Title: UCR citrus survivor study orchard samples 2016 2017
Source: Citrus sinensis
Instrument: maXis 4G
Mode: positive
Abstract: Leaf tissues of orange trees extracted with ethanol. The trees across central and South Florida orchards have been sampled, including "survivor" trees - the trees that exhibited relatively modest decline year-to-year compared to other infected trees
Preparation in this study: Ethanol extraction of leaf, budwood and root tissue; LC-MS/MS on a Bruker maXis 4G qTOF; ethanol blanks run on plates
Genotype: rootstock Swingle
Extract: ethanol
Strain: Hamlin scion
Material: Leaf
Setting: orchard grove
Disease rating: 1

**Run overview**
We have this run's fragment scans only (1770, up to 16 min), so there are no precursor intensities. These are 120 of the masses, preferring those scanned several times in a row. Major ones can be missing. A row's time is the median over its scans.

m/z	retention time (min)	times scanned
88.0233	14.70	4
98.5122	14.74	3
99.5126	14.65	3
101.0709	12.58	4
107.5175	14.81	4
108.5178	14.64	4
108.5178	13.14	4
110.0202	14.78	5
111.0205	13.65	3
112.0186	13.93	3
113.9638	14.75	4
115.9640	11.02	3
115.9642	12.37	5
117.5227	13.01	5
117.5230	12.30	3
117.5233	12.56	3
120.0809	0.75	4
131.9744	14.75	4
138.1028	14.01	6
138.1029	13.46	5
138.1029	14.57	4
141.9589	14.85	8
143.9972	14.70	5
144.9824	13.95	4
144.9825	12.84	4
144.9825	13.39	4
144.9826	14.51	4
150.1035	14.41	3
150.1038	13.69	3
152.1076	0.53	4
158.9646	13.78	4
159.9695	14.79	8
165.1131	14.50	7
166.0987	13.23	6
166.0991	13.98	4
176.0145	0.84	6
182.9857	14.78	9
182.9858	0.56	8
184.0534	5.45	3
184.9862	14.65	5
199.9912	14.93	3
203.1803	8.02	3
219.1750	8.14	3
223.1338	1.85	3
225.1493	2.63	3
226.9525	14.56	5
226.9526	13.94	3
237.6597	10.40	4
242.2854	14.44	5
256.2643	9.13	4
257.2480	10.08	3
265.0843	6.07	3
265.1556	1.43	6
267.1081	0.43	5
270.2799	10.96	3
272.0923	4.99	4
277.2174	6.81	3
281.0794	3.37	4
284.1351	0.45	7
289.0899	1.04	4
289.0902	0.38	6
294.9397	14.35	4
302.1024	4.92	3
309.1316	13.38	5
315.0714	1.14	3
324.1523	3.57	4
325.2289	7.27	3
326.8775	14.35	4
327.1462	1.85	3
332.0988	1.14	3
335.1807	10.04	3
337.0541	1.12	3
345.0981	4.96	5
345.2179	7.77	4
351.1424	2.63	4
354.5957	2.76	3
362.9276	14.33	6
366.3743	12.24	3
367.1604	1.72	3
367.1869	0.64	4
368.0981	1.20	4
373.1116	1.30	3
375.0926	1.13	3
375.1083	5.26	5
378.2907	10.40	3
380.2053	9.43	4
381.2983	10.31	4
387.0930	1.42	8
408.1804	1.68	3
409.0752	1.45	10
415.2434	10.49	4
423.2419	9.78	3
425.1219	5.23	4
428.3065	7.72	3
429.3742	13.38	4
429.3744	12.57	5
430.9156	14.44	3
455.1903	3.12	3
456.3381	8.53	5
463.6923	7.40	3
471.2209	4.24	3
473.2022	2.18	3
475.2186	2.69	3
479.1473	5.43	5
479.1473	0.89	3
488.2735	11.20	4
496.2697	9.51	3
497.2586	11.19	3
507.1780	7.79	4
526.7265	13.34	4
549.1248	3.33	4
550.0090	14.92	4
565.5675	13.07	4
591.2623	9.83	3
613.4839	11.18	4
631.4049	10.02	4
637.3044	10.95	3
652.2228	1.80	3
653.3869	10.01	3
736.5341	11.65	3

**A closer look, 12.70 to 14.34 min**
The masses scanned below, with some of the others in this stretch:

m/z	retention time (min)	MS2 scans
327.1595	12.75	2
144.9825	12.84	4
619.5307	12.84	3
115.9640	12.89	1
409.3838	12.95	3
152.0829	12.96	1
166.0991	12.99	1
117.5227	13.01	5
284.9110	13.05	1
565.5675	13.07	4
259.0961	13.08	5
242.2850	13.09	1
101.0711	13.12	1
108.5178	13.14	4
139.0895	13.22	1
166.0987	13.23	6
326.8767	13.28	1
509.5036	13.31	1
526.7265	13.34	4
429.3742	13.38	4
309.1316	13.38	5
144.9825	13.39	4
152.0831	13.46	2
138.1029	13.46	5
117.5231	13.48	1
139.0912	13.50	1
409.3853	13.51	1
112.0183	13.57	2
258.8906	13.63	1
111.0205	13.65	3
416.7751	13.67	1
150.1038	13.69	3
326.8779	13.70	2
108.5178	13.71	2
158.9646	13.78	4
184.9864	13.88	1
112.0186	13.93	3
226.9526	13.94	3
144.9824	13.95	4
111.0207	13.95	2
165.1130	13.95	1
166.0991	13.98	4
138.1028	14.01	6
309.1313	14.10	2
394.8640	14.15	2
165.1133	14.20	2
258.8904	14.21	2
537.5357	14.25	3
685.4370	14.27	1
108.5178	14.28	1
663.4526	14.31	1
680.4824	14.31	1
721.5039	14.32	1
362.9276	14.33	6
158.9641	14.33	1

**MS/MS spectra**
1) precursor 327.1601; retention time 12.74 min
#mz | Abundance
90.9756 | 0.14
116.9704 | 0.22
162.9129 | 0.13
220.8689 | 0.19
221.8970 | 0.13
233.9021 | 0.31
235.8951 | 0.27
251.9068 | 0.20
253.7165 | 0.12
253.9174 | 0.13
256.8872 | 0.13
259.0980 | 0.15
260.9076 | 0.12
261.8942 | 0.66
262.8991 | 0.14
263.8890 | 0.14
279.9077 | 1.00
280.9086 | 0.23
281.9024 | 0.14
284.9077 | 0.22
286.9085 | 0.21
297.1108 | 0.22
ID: Best ion formula, uncertain: C20H23O4+. A better scan would help confirm this. Some main peaks are unassigned, so the spectrum may be mixed.

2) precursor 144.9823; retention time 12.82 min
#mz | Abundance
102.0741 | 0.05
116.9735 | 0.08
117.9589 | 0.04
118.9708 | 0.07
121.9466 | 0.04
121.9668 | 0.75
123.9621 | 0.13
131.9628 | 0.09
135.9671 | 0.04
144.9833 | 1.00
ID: Likely inorganic or metal-containing ion.

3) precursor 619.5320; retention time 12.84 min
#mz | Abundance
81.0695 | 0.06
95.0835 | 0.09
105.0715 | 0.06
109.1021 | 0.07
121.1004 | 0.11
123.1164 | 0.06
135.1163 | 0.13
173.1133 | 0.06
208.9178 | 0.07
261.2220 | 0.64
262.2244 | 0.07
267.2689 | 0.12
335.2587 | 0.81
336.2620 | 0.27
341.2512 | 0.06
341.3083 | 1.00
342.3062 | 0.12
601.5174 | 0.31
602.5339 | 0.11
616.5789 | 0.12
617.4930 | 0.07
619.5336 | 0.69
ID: Composition C39H71O5+; not identified further.
Peak assignments: m/z 81.0695 C6H9+ | m/z 109.1021 C8H13+ | m/z 121.1004 C9H13+ | m/z 123.1164 C9H15+ | m/z 135.1163 C10H15+ | m/z 261.2220 C18H29O+ | m/z 267.2689 C18H35O+ | m/z 335.2587 C21H35O3+ | m/z 601.5174 C39H69O4+ loss of H2O | m/z 619.5336 precursor

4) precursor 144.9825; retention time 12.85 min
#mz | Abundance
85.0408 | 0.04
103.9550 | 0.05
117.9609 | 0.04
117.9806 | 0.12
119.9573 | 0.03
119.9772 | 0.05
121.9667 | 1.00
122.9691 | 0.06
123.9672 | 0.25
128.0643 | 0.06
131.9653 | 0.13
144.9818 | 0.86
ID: Likely inorganic or metal-containing ion.

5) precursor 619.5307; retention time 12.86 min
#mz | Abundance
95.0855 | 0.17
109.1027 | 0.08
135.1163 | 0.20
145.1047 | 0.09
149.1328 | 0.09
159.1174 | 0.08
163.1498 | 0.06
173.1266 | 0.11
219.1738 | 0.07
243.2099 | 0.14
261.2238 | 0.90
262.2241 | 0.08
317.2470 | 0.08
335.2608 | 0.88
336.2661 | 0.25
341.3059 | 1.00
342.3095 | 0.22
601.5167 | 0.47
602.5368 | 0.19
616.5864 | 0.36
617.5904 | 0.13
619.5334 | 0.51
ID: Likely formula C39H70O5 ([M+H]+, ion C39H71O5+).

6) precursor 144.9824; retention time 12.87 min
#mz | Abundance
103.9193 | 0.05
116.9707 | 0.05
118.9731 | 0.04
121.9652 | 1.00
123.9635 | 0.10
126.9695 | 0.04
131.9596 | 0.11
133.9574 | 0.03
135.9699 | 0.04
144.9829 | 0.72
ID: Likely inorganic or metal-containing ion.

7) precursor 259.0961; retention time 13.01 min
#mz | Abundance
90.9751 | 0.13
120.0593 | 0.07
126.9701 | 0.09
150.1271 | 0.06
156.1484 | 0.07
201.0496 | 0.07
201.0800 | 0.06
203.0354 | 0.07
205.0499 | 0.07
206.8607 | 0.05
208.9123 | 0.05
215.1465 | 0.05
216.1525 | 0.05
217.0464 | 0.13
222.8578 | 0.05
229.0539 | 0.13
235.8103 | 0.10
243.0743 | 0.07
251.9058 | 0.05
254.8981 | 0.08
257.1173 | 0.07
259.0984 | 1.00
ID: Composition C15H15O4+; not identified further. A better scan would help confirm this.

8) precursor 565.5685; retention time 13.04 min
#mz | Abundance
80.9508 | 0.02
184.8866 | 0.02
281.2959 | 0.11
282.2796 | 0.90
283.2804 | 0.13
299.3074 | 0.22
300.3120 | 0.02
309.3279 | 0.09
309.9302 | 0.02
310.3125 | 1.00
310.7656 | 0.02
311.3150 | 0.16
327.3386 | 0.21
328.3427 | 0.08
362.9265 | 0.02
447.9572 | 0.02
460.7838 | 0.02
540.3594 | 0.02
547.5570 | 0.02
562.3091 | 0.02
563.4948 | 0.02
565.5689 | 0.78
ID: Likely N-[2-(hexadecanoylamino)ethyl]octadecanamide, CCCCCCCCCCCCCCCCCC(=O)NCCNC(=O)CCCCCCCCCCCCCCC or a close isomer (C36H72N2O2, [M+H]+).
Peak assignments: m/z 281.2959 C18H37N2+ | m/z 282.2796 C18H36NO+ | m/z 299.3074 C18H39N2O+ | m/z 309.3279 C20H41N2+ | m/z 310.3125 C20H40NO+ | m/z 327.3386 C20H43N2O+ | m/z 565.5689 precursor

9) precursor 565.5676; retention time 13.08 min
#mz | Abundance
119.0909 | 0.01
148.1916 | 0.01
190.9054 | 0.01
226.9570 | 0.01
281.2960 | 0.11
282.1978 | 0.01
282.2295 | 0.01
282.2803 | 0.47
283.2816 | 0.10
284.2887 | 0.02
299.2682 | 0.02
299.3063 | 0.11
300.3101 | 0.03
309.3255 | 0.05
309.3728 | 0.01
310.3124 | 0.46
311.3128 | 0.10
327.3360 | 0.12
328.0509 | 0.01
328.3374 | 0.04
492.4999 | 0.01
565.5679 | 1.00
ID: Likely N-[2-(hexadecanoylamino)ethyl]octadecanamide, CCCCCCCCCCCCCCCCCC(=O)NCCNC(=O)CCCCCCCCCCCCCCC or a close isomer (C36H72N2O2, [M+H]+).
Peak assignments: m/z 281.2960 C18H37N2+ | m/z 282.2803 C18H36NO+ | m/z 299.3063 C18H39N2O+ | m/z 309.3255 C20H41N2+ | m/z 310.3124 C20H40NO+ | m/z 327.3360 C20H43N2O+ | m/z 565.5679 precursor

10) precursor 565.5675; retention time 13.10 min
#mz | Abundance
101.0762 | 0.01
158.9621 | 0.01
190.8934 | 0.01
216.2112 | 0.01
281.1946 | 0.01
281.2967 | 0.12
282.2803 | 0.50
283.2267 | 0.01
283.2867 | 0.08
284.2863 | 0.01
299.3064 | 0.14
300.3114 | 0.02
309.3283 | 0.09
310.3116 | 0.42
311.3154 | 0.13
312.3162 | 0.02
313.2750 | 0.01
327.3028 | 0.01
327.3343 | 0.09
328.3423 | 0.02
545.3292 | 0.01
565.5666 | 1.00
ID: Likely N-[2-(hexadecanoylamino)ethyl]octadecanamide, CCCCCCCCCCCCCCCCCC(=O)NCCNC(=O)CCCCCCCCCCCCCCC or a close isomer (C36H72N2O2, [M+H]+).
Peak assignments: m/z 281.2967 C18H37N2+ | m/z 282.2803 C18H36NO+ | m/z 299.3064 C18H39N2O+ | m/z 309.3283 C20H41N2+ | m/z 310.3116 C20H40NO+ | m/z 327.3343 C20H43N2O+ | m/z 565.5666 precursor

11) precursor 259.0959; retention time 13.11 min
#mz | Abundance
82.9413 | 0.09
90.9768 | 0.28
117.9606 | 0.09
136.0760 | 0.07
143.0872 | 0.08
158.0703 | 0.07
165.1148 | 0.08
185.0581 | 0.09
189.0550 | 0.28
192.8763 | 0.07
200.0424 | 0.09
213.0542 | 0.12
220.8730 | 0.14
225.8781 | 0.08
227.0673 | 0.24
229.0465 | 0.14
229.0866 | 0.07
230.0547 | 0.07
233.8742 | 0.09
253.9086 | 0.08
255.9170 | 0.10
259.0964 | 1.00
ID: Composition C15H15O4+; not identified further. A better scan would help confirm this.

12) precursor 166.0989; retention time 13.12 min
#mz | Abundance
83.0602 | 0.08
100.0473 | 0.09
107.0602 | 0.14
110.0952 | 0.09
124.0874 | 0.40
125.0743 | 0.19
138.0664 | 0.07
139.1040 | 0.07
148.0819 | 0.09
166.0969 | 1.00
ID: Mass differences fit C2H4 to 138.0664, C2H2O to 124.0874. Fragments with one fitting formula: 83.0602 C4H7N2+.

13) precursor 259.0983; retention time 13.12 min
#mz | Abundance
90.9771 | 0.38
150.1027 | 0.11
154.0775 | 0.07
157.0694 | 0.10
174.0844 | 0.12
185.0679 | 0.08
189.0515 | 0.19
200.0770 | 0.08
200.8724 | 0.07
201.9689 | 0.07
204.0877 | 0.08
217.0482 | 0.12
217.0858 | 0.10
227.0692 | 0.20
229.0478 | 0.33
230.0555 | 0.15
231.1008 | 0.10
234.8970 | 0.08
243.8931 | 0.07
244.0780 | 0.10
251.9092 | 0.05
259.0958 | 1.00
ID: Composition C15H15O4+; not identified further. A better scan would help confirm this.

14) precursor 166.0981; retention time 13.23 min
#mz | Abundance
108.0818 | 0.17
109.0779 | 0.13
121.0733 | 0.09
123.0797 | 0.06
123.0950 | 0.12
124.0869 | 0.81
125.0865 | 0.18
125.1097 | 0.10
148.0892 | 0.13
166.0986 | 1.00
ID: Likely formula C8H11N3O ([M+H]+, ion C8H12N3O+). A better scan would help confirm this.
Peak assignments: m/z 108.0818 C7H10N+ loss of CH2N2O | m/z 124.0869 C6H10N3+ loss of C2H2O | m/z 166.0986 precursor
Candidates for C8H11N3O [M+H]+, with the chance of each: N-(2,5-dimethylpyrimidin-4-yl)acetamide, CC(=O)Nc1nc(C)ncc1C (in silico): 0.07 | CC(=O)Nc1cnc(C)nc1C (in silico): 0.03 | CC(=O)Nc1nc(C)cnc1C (in silico): 0.03 | other: 0.87

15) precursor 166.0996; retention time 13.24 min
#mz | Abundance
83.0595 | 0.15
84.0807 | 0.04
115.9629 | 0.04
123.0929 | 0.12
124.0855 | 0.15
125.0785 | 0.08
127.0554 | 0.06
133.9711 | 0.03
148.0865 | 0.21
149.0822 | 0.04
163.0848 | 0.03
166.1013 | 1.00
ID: Mass differences fit HNCO to 123.0929. Fragments with one fitting formula: 123.0929 C7H11N2+.

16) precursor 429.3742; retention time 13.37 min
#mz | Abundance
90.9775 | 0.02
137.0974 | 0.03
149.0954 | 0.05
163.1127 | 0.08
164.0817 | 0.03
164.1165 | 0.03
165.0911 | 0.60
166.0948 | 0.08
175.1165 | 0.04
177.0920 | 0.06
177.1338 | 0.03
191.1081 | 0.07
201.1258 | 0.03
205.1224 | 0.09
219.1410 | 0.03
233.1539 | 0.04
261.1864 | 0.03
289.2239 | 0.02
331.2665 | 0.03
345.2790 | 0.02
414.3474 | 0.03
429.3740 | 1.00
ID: Best ion formula, uncertain: C29H49O2+.
Peak assignments: m/z 149.0954 C10H13O+ | m/z 163.1127 C11H15O+ | m/z 165.0911 C10H13O2+ | m/z 177.0920 C11H13O2+ | m/z 191.1081 C12H15O2+ | m/z 201.1258 C14H17O+ | m/z 205.1224 C13H17O2+ | m/z 233.1539 C15H21O2+ | m/z 261.1864 C17H25O2+ | m/z 429.3740 precursor

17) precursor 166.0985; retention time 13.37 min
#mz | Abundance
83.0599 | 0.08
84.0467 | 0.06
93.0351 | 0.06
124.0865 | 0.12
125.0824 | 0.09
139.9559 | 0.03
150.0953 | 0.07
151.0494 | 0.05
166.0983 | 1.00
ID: Best ion formula, uncertain: C8H12N3O+. A better scan would help confirm this.
Peak assignments: m/z 83.0599 C4H7N2+ loss of C4H5NO | m/z 124.0865 C6H10N3+ loss of C2H2O | m/z 166.0983 precursor

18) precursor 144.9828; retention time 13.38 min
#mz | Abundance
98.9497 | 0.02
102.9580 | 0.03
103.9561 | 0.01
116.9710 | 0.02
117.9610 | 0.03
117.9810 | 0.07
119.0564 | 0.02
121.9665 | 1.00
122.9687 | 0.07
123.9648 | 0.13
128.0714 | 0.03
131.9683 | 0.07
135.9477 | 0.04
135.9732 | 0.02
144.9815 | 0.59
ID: Likely inorganic or metal-containing ion. A better scan would help confirm this.

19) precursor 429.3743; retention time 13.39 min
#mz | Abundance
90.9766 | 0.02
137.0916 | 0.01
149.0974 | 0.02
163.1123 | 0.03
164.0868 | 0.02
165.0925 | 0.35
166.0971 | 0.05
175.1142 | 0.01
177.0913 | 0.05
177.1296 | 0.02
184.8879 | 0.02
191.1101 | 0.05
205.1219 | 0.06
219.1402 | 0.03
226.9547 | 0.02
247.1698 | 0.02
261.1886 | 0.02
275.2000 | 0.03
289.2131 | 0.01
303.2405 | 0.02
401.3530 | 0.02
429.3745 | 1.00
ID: Best ion formula, uncertain: C29H49O2+. A better scan would help confirm this.

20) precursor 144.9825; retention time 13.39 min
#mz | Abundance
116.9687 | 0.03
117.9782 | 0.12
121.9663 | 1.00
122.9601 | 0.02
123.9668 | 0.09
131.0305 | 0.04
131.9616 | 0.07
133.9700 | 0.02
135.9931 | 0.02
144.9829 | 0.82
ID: Likely inorganic or metal-containing ion.

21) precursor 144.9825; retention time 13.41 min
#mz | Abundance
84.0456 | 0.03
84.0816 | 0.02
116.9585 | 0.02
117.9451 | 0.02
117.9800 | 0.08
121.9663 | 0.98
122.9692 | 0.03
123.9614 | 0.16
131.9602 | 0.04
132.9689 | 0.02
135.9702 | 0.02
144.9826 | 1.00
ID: Likely inorganic or metal-containing ion.

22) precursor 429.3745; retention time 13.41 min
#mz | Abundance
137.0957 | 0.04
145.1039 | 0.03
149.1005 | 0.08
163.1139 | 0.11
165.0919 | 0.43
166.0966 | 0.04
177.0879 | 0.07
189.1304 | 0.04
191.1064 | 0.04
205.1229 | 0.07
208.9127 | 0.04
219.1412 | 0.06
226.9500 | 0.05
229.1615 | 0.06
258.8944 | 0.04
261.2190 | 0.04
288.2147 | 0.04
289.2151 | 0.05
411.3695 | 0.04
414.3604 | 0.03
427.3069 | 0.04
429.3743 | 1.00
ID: Best ion formula, uncertain: C29H49O2+.
Peak assignments: m/z 137.0957 C9H13O+ | m/z 165.0919 C10H13O2+ | m/z 191.1064 C12H15O2+ | m/z 205.1229 C13H17O2+ | m/z 261.2190 C18H29O+ | m/z 289.2151 C19H29O2+ | m/z 429.3743 precursor

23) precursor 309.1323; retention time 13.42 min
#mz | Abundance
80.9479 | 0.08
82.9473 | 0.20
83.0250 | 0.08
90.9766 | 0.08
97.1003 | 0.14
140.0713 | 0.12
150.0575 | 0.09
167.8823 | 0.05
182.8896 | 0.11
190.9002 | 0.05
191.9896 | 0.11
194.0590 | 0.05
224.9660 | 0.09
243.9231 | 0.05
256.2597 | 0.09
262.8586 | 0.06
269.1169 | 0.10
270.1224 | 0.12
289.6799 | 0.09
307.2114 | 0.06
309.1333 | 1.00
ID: Fragments with one fitting formula: 140.0713 C7H10NO2+, 97.1003 C7H13+, 83.0250 C3H3N2O+.

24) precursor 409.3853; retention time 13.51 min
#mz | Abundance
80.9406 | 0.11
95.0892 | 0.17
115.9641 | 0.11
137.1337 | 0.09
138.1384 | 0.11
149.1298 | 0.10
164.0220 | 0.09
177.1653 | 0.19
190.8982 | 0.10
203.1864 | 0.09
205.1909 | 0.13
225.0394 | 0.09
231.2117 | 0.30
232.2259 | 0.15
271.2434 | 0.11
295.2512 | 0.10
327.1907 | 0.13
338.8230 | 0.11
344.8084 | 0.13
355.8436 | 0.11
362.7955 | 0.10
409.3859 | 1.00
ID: Fragments with one fitting formula: 137.1337 C10H17+.

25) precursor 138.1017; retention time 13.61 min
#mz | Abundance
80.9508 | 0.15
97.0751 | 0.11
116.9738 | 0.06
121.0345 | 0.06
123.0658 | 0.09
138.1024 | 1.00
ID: Composition C7H12N3+; not identified further. A better scan would help confirm this.

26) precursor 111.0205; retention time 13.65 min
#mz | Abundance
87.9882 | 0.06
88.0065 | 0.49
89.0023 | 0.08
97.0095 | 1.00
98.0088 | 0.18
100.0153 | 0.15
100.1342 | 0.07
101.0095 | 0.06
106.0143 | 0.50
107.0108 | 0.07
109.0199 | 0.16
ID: Best ion formula, uncertain: C2H8O3P+. A better scan would help confirm this. Some main peaks are unassigned, so the spectrum may be mixed.

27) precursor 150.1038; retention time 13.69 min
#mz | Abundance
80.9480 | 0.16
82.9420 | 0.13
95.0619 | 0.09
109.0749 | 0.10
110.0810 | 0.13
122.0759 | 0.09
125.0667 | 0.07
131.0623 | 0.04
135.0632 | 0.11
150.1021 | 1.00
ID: Composition C8H12N3+; not identified further. A better scan would help confirm this.

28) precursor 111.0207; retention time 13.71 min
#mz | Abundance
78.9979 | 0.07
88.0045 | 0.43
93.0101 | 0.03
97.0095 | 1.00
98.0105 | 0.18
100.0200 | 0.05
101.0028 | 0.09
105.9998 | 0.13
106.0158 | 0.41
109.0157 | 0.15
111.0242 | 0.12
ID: Best ion formula, uncertain: C2H8O3P+. A better scan would help confirm this. Some main peaks are unassigned, so the spectrum may be mixed.

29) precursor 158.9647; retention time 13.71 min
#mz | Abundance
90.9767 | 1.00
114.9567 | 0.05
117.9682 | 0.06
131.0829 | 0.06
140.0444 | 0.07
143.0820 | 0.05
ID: Likely salt cluster ion. A better scan would help confirm this.

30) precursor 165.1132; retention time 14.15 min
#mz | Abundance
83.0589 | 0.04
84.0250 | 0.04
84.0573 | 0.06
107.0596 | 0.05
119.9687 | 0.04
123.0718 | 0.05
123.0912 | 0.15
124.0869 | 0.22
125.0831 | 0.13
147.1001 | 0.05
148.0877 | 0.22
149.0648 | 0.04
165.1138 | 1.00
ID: Best ion formula, uncertain: C8H13N4+.
Peak assignments: m/z 83.0589 C4H7N2+ loss of C4H6N2 | m/z 107.0596 C6H7N2+ loss of C2H6N2 | m/z 123.0912 C7H11N2+ loss of CH2N2 | m/z 124.0869 C6H10N3+ loss of C2H3N | m/z 125.0831 C5H9N4+ loss of C3H4 | m/z 148.0877 C8H10N3+ loss of NH3 | m/z 165.1138 precursor

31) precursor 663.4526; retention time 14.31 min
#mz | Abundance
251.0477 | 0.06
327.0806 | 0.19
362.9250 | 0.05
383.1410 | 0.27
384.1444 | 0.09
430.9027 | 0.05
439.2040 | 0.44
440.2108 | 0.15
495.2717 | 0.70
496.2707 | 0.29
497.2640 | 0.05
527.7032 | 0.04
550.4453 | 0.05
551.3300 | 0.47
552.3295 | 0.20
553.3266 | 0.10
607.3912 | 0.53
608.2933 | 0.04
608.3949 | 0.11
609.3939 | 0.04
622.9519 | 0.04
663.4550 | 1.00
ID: C42H63O4P, seen as [M+H]+. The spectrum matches Tris(2,4-di-tert-butylphenyl)phosphate, CC(C)(C)c1ccc(OP(=O)(Oc2ccc(C(C)(C)C)cc2C(C)(C)C)Oc2ccc(C(C)(C)C)cc2C(C)(C)C)c(C(C)(C)C)c1 (MSI level 2).
Peak assignments: m/z 383.1410 C22H24O4P+ | m/z 439.2040 C26H32O4P+ | m/z 551.3300 C34H48O4P+ | m/z 607.3912 C38H56O4P+ loss of C4H8 | m/z 663.4550 precursor

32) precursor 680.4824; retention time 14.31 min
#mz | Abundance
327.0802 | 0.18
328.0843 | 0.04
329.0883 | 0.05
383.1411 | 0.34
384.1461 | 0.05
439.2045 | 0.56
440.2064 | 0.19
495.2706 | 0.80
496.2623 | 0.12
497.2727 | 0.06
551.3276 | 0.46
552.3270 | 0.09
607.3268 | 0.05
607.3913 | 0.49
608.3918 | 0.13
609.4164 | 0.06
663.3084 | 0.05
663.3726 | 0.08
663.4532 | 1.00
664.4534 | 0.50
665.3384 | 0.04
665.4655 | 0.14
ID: Appears at about the same time as scan 31, and together they fit one molecule, C42H63O4P, as [M+H]+ there and [M+NH4]+ here. The ion is then C42H67NO4P+.
Peak assignments: m/z 383.1411 C22H24O4P+ | m/z 439.2045 C26H32O4P+ | m/z 496.2623 C29H39NO4P+ | m/z 551.3276 C34H48O4P+ | m/z 552.3270 C33H47NO4P+ | m/z 607.3913 C38H56O4P+ loss of C4H11N | m/z 663.4532 C42H64O4P+ loss of NH3 | m/z 664.4534 C41H63NO4P+ loss of CH4

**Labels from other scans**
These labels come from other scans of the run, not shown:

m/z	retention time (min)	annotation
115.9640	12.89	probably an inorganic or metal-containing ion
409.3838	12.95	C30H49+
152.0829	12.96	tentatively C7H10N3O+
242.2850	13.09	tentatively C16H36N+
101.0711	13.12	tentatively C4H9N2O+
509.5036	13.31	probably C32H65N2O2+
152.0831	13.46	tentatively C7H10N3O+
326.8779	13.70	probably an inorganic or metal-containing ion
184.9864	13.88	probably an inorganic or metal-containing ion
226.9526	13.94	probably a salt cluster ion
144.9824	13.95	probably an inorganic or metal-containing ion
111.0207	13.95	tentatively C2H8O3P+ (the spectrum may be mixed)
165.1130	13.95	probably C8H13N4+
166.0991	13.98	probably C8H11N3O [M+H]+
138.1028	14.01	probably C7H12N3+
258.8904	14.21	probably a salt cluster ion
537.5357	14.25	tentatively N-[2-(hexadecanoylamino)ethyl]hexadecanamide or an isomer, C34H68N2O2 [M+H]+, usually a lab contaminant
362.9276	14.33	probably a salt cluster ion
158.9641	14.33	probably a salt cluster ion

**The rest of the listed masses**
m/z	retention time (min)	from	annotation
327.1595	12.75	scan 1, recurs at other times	tentatively C20H23O4+ (the spectrum may be mixed) (perhaps background, or a peak's tail)
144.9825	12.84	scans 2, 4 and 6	probably an inorganic or metal-containing ion
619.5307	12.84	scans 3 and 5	probably C39H70O5 [M+H]+
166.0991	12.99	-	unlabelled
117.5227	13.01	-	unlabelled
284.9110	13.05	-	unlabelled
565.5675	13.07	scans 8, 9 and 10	likely N-[2-(hexadecanoylamino)ethyl]octadecanamide or an isomer, C36H72N2O2 [M+H]+, usually a lab contaminant
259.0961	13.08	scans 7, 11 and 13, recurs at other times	probably C15H15O4+ (perhaps background, or a peak's tail)
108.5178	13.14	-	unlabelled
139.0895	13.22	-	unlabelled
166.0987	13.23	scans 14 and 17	probably C8H11N3O [M+H]+
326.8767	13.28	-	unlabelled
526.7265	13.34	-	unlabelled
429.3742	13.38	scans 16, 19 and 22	tentatively C29H49O2+
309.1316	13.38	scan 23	unlabelled
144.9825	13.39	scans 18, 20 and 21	probably an inorganic or metal-containing ion
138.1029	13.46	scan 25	probably C7H12N3+
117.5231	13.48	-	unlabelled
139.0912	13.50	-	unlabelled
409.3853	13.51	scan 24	unlabelled
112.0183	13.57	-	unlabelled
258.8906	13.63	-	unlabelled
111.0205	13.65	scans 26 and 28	tentatively C2H8O3P+ (the spectrum may be mixed)
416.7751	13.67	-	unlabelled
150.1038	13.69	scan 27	probably C8H12N3+
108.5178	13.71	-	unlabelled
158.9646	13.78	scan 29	probably a salt cluster ion
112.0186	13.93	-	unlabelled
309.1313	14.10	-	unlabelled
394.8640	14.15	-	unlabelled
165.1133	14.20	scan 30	tentatively C8H13N4+
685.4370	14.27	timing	probably [M+Na]+ of the molecule that gives 663.4526 (putatively Tris(2,4-di-tert-butylphenyl)phosphate), usually a lab contaminant
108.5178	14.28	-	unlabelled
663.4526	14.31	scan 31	putatively Tris(2,4-di-tert-butylphenyl)phosphate, C42H63O4P [M+H]+, usually a lab contaminant
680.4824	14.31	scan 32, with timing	probably [M+NH4]+ of the molecule that gives 663.4526 (putatively Tris(2,4-di-tert-butylphenyl)phosphate), usually a lab contaminant
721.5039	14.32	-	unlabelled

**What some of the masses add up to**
- At 14.31 min, 3 masses probably come from one molecule, putatively Tris(2,4-di-tert-butylphenyl)phosphate (C42H63O4P), usually a lab contaminant: 663.4526 [M+H]+, 685.4370 [M+Na]+ and 680.4824 [M+NH4]+.